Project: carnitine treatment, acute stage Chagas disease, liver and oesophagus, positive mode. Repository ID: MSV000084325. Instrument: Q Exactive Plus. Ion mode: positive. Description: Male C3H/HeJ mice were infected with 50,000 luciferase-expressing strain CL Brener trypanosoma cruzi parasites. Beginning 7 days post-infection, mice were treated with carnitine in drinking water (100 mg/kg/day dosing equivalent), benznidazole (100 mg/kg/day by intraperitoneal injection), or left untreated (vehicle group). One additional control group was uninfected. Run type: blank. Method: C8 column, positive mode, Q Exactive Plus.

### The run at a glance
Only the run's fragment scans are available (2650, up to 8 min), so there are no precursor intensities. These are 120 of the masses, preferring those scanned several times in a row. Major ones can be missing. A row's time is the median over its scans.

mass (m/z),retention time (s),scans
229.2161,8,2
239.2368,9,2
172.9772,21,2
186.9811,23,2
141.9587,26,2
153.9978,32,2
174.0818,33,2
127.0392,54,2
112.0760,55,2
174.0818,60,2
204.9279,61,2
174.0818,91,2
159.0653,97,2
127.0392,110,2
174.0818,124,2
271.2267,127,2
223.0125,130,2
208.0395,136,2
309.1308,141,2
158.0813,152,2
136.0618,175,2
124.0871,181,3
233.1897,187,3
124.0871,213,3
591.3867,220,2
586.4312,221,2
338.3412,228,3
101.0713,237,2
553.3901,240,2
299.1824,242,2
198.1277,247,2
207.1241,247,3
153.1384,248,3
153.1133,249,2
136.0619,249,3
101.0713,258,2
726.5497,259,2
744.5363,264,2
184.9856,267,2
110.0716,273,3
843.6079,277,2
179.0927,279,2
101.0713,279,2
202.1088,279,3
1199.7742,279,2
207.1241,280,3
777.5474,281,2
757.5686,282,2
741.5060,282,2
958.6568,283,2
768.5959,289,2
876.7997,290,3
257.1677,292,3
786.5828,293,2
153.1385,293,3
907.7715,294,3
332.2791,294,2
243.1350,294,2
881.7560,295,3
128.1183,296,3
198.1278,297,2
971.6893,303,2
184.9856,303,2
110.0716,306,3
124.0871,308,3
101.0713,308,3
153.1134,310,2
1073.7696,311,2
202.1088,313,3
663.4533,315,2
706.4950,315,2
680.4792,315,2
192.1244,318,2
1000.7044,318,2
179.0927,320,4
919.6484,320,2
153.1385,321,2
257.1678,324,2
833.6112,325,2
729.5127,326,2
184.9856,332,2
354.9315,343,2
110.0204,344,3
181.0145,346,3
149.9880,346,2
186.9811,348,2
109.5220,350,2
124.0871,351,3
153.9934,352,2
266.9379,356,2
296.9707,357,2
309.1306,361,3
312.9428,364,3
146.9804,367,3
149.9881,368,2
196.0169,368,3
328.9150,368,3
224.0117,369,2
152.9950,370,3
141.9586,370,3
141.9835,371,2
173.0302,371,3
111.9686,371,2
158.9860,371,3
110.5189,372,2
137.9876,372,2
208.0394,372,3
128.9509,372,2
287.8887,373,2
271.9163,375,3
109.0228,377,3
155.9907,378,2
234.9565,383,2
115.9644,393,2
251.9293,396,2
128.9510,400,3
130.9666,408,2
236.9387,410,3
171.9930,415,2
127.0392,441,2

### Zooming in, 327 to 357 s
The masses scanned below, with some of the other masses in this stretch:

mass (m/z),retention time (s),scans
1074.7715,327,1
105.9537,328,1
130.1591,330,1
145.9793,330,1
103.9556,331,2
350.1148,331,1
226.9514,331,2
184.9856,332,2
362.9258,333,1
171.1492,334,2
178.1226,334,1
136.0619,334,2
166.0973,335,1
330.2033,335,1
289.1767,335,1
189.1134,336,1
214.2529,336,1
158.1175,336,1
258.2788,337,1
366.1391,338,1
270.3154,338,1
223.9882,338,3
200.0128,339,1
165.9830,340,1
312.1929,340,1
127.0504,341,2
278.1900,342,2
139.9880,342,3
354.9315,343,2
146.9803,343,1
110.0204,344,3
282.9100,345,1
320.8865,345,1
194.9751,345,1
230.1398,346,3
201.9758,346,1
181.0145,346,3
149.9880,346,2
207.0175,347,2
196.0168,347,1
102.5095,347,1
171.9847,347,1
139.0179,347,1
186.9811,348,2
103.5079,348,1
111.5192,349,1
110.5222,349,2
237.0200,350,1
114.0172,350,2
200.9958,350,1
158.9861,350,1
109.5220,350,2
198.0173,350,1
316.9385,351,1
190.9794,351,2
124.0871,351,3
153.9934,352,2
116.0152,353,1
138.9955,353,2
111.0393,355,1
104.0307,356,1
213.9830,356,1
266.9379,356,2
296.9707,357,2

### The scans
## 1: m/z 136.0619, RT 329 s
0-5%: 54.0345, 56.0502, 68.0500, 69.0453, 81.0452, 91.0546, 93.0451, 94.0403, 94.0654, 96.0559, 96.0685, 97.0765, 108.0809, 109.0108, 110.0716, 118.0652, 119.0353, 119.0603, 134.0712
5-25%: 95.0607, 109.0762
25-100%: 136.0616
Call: The ion is C5H6N5+.

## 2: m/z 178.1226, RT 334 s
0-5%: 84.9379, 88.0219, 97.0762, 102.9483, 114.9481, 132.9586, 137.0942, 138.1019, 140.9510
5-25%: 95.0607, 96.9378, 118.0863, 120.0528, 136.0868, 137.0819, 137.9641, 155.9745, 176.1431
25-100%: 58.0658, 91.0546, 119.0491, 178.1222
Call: Likely formula C11H15NO ([M+H]+, ion C11H16NO+).
Fragment ions: 178.1222: C11H16NO+ precursor; 119.0491: C8H7O+ loss of C3H9N; 91.0546: C7H7+ loss of C4H9NO; 58.0658: C3H8N+ loss of C8H8O

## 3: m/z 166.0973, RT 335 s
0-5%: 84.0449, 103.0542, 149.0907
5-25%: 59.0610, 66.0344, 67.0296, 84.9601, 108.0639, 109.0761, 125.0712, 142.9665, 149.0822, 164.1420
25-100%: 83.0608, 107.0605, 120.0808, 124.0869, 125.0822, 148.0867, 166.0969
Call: The ion is C8H12N3O+. A better scan would help confirm this.
Fragment ions: 166.0969: C8H12N3O+ precursor; 148.0867: C8H10N3+ loss of H2O; 125.0712: C6H9N2O+ loss of C2H3N; 124.0869: C6H10N3+ loss of C2H2O; 109.0761: C6H9N2+ loss of C2H3NO; 107.0605: C6H7N2+ loss of C2H5NO; 84.0449: C4H6NO+ loss of C4H6N2; 83.0608: C4H7N2+ loss of C4H5NO; 67.0296: C3H3N2+ loss of C5H9NO; 66.0344: C4H4N+ loss of C4H8N2O; 59.0610: C2H7N2+ loss of C6H5NO

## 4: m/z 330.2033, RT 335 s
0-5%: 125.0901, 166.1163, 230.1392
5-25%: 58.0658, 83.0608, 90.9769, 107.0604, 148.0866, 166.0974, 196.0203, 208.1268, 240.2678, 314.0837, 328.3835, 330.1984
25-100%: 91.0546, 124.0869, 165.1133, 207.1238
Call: Low-mass fragments fit 166.0974 C8H12N3O+, 124.0869 C6H10N3+, 107.0604 C6H7N2+, 91.0546 C7H7+, 83.0608 C4H7N2+, 58.0658 C3H8N+. Formula candidates: C16H32N3S2+, score 0.15.

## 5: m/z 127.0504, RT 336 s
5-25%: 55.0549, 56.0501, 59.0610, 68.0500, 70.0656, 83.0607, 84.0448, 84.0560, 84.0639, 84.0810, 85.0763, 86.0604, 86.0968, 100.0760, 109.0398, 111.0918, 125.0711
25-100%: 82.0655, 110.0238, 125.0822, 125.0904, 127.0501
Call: Likely formula C5H6N2O2 ([M+H]+, ion C5H7N2O2+). Much of the strong signal is not assigned to this ion.

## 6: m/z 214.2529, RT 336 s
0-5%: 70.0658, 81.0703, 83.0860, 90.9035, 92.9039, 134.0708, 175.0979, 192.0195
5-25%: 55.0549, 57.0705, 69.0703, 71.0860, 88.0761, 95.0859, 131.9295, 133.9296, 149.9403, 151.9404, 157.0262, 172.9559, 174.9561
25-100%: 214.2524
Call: Ion formula probably C14H32N+.

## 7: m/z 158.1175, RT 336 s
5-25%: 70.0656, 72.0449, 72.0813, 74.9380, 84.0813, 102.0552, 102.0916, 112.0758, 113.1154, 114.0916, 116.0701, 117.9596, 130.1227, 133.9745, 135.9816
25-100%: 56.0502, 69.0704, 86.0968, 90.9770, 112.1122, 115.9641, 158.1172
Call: Likely formula C8H15NO2 ([M+H]+, ion C8H16NO2+). Class: Carboxylic acids and derivatives.
Chance of each structure for C8H15NO2 [M+H]+: 2-(ethenylamino)-4-methylpentanoic acid, C=CNC(CC(C)C)C(=O)O: 13%; 2-methyl-4-(2-methylpropyl)-1,3-oxazolidin-5-one, CC(C)CC1NC(C)OC1=O: 12%; not listed: 75%
Fragment ions: 158.1172: C8H16NO2+ precursor; 130.1227: C7H16NO+ loss of CO; 116.0701: C5H10NO2+ loss of C3H6; 114.0916: C6H12NO+ loss of C2H4O; 112.1122: C7H14N+ loss of CH2O2; 112.0758: C6H10NO+ loss of C2H6O; 102.0916: C5H12NO+ loss of C3H4O; 102.0552: C4H8NO2+ loss of C4H8; 86.0968: C5H12N+ loss of C3H4O2; 84.0813: C5H10N+ loss of C3H6O2; 72.0813: C4H10N+ loss of C4H6O2; 72.0449: C3H6NO+ loss of C5H10O; 70.0656: C4H8N+ loss of C4H8O2; 69.0704: C5H9+ loss of C3H7NO2; 56.0502: C3H6N+ loss of C5H10O2

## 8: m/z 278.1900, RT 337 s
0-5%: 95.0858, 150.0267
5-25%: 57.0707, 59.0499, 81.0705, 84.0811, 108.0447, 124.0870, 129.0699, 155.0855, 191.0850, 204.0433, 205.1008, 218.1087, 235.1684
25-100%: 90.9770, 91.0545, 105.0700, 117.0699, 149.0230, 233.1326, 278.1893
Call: The ion is C20H24N+.
Fragment ions: 278.1893: C20H24N+ precursor; 233.1326: C18H17+ loss of C2H7N; 218.1087: C17H14+•; 205.1008: C16H13+ loss of C4H11N; 191.0850: C15H11+ loss of C5H13N; 155.0855: C12H11+ loss of C8H13N; 129.0699: C10H9+ loss of C10H15N; 117.0699: C9H9+ loss of C11H15N; 105.0700: C8H9+ loss of C12H15N; 95.0858: C7H11+ loss of C13H13N; 91.0545: C7H7+ loss of C13H17N; 84.0811: C5H10N+ loss of C15H14; 81.0705: C6H9+ loss of C14H15N; 57.0707: C4H9+

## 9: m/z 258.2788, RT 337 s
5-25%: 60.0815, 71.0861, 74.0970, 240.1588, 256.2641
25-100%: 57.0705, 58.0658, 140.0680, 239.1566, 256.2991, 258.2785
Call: Ion formula probably C16H36NO+.

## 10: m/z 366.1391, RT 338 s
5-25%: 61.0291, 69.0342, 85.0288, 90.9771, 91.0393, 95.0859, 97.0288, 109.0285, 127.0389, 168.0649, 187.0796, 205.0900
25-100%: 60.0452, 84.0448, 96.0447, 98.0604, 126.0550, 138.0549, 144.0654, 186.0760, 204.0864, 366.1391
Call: The ion is C14H24NO10+.
Fragment ions: 366.1391: C14H24NO10+ precursor; 204.0864: C8H14NO5+ loss of C6H10O5; 186.0760: C8H12NO4+ loss of C6H12O6; 168.0649: C8H10NO3+ loss of C6H14O7; 144.0654: C6H10NO3+; 138.0549: C7H8NO2+; 127.0389: C6H7O3+; 126.0550: C6H8NO2+; 109.0285: C6H5O2+; 98.0604: C5H8NO+; 97.0288: C5H5O2+; 96.0447: C5H6NO+; 95.0859: C7H11+; 91.0393: C3H7O3+; 85.0288: C4H5O2+; 84.0448: C4H6NO+; 69.0342: C4H5O+; 61.0291: C2H5O2+; 60.0452: C2H6NO+

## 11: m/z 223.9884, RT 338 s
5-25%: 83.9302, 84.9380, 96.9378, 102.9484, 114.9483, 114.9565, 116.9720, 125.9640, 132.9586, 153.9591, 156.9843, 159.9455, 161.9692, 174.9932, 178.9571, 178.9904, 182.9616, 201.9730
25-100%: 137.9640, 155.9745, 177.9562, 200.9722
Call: Reads as inorganic or metal-containing ion.

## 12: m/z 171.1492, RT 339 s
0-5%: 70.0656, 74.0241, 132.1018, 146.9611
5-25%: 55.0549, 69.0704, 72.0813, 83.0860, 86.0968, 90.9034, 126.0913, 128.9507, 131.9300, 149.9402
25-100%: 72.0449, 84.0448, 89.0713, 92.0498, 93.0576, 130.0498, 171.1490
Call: Likely formula C9H18N2O ([M+H]+, ion C9H19N2O+).
Chance of each structure for C9H18N2O [M+H]+: 3-Cyclohexyl-1,1-dimethylurea, CN(C)C(=O)NC1CCCCC1: 35%; not listed: 65%
Fragment ions: 171.1490: C9H19N2O+ precursor; 126.0913: C7H12NO+ loss of C2H7N; 93.0576: C6H7N+•; 92.0498: C6H6N+; 89.0713: C3H9N2O+ loss of C6H10; 86.0968: C5H12N+ loss of C4H7NO; 84.0448: C4H6NO+ loss of C5H13N; 83.0860: C6H11+ loss of C3H8N2O; 72.0813: C4H10N+ loss of C5H9NO; 72.0449: C3H6NO+ loss of C6H13N; 70.0656: C4H8N+ loss of C5H11NO; 69.0704: C5H9+ loss of C4H10N2O; 55.0549: C4H7+ loss of C5H12N2O

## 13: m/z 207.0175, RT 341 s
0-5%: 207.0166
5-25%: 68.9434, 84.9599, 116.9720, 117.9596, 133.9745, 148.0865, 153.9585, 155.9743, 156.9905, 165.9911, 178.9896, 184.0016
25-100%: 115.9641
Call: Reads as inorganic or metal-containing ion.

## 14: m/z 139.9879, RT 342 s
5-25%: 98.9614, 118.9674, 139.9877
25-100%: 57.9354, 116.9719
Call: Reads as inorganic or metal-containing ion.

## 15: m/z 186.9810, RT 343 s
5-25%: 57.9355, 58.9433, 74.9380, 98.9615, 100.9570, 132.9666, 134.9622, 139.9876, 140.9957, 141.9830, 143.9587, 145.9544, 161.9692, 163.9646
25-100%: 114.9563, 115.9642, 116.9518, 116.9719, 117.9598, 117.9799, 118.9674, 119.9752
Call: Reads as inorganic or metal-containing ion.

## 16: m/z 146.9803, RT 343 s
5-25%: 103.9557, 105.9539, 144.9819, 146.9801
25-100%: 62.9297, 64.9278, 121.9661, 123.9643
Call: Reads as inorganic or metal-containing ion.

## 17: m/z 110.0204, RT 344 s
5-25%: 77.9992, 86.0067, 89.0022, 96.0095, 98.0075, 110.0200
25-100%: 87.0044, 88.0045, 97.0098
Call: Reads as inorganic or metal-containing ion. A better scan would help confirm this.

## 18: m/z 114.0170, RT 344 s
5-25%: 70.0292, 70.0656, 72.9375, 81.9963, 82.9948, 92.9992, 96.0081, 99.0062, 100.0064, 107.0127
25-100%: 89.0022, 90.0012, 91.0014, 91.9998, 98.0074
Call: Low-mass fragments fit 96.0081 C4H2NO2+.

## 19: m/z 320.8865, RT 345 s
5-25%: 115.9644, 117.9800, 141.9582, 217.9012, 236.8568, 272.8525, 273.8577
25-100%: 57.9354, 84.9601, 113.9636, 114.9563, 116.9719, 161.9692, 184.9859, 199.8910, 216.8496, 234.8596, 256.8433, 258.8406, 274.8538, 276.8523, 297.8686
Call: Reads as inorganic or metal-containing ion.

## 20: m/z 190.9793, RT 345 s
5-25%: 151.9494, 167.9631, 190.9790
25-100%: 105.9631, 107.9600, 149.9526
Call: Reads as inorganic or metal-containing ion.

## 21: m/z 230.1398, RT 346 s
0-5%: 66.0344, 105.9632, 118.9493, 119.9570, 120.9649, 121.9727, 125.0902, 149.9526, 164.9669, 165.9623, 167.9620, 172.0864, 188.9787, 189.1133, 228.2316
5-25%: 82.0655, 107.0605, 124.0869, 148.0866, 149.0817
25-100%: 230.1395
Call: Ion formula probably C12H16N5+.
Fragment ions: 230.1395: C12H16N5+ precursor; 189.1133: C10H13N4+ loss of C2H3N; 172.0864: C10H10N3+ loss of C2H6N2; 149.0817: C7H9N4+ loss of C5H7N; 148.0866: C8H10N3+ loss of C4H6N2; 124.0869: C6H10N3+ loss of C6H6N2; 107.0605: C6H7N2+ loss of C6H9N3; 82.0655: C5H8N+ loss of C7H8N4; 66.0344: C4H4N+ loss of C8H12N4

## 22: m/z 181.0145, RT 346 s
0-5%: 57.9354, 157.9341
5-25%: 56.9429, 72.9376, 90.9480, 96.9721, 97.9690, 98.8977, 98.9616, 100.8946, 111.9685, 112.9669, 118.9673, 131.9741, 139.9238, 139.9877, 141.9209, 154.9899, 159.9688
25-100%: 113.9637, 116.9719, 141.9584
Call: Reads as inorganic or metal-containing ion.

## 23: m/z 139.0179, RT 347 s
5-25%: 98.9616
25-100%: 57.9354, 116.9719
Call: Reads as inorganic or metal-containing ion.

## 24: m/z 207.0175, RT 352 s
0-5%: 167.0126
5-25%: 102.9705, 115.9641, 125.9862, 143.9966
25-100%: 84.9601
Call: Reads as inorganic or metal-containing ion.

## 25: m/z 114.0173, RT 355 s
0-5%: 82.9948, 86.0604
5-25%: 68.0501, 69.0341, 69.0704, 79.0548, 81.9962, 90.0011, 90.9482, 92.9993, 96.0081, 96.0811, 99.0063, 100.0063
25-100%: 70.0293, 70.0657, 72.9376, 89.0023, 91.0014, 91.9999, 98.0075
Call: Low-mass fragments fit 96.0081 C4H2NO2+, 70.0293 C3H4NO+.

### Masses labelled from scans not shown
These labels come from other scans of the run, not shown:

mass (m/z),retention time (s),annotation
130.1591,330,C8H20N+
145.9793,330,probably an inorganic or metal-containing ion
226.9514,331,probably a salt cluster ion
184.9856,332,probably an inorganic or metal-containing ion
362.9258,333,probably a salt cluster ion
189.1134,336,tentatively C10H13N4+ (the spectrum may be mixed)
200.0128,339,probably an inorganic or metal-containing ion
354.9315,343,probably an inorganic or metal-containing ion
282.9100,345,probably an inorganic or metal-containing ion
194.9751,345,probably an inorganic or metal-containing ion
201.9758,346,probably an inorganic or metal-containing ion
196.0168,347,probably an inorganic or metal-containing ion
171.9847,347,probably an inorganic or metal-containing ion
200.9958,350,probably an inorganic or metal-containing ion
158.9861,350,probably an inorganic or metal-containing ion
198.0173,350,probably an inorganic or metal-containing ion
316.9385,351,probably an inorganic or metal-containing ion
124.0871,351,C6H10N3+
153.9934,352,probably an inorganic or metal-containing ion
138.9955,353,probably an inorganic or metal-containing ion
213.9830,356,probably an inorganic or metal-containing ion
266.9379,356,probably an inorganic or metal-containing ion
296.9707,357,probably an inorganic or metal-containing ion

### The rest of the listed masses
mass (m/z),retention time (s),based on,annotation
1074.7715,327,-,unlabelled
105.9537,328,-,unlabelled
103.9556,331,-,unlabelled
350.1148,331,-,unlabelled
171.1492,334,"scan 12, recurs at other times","probably C9H18N2O [M+H]+ (perhaps background, or a peak's tail)"
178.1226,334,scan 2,probably C11H15NO [M+H]+
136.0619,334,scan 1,probably C5H6N5+
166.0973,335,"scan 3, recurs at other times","probably C8H12N3O+ (perhaps background, or a peak's tail)"
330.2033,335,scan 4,unlabelled
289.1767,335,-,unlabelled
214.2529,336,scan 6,tentatively C14H32N+
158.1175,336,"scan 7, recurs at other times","probably C8H15NO2 [M+H]+ (perhaps background, or a peak's tail)"
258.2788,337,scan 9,tentatively C16H36NO+
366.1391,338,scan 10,C14H24NO10+
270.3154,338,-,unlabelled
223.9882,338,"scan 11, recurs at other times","probably an inorganic or metal-containing ion (perhaps background, or a peak's tail)"
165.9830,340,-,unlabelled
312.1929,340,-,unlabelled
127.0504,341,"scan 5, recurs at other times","probably C5H6N2O2 [M+H]+ (the spectrum may be mixed) (perhaps background, or a peak's tail)"
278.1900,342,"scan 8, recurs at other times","C20H24N+ (perhaps background, or a peak's tail)"
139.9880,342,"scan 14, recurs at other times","probably an inorganic or metal-containing ion (perhaps background, or a peak's tail)"
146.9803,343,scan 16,probably an inorganic or metal-containing ion
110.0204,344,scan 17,probably an inorganic or metal-containing ion
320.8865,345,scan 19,probably an inorganic or metal-containing ion
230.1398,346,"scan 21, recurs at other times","tentatively C12H16N5+ (perhaps background, or a peak's tail)"
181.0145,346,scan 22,probably an inorganic or metal-containing ion
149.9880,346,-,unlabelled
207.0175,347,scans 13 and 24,probably an inorganic or metal-containing ion
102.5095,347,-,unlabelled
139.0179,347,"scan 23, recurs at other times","probably an inorganic or metal-containing ion (perhaps background, or a peak's tail)"
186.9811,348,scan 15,probably an inorganic or metal-containing ion
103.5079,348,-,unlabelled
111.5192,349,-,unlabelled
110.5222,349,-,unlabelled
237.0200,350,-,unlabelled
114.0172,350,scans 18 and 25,unlabelled
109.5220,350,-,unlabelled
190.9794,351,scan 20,probably an inorganic or metal-containing ion
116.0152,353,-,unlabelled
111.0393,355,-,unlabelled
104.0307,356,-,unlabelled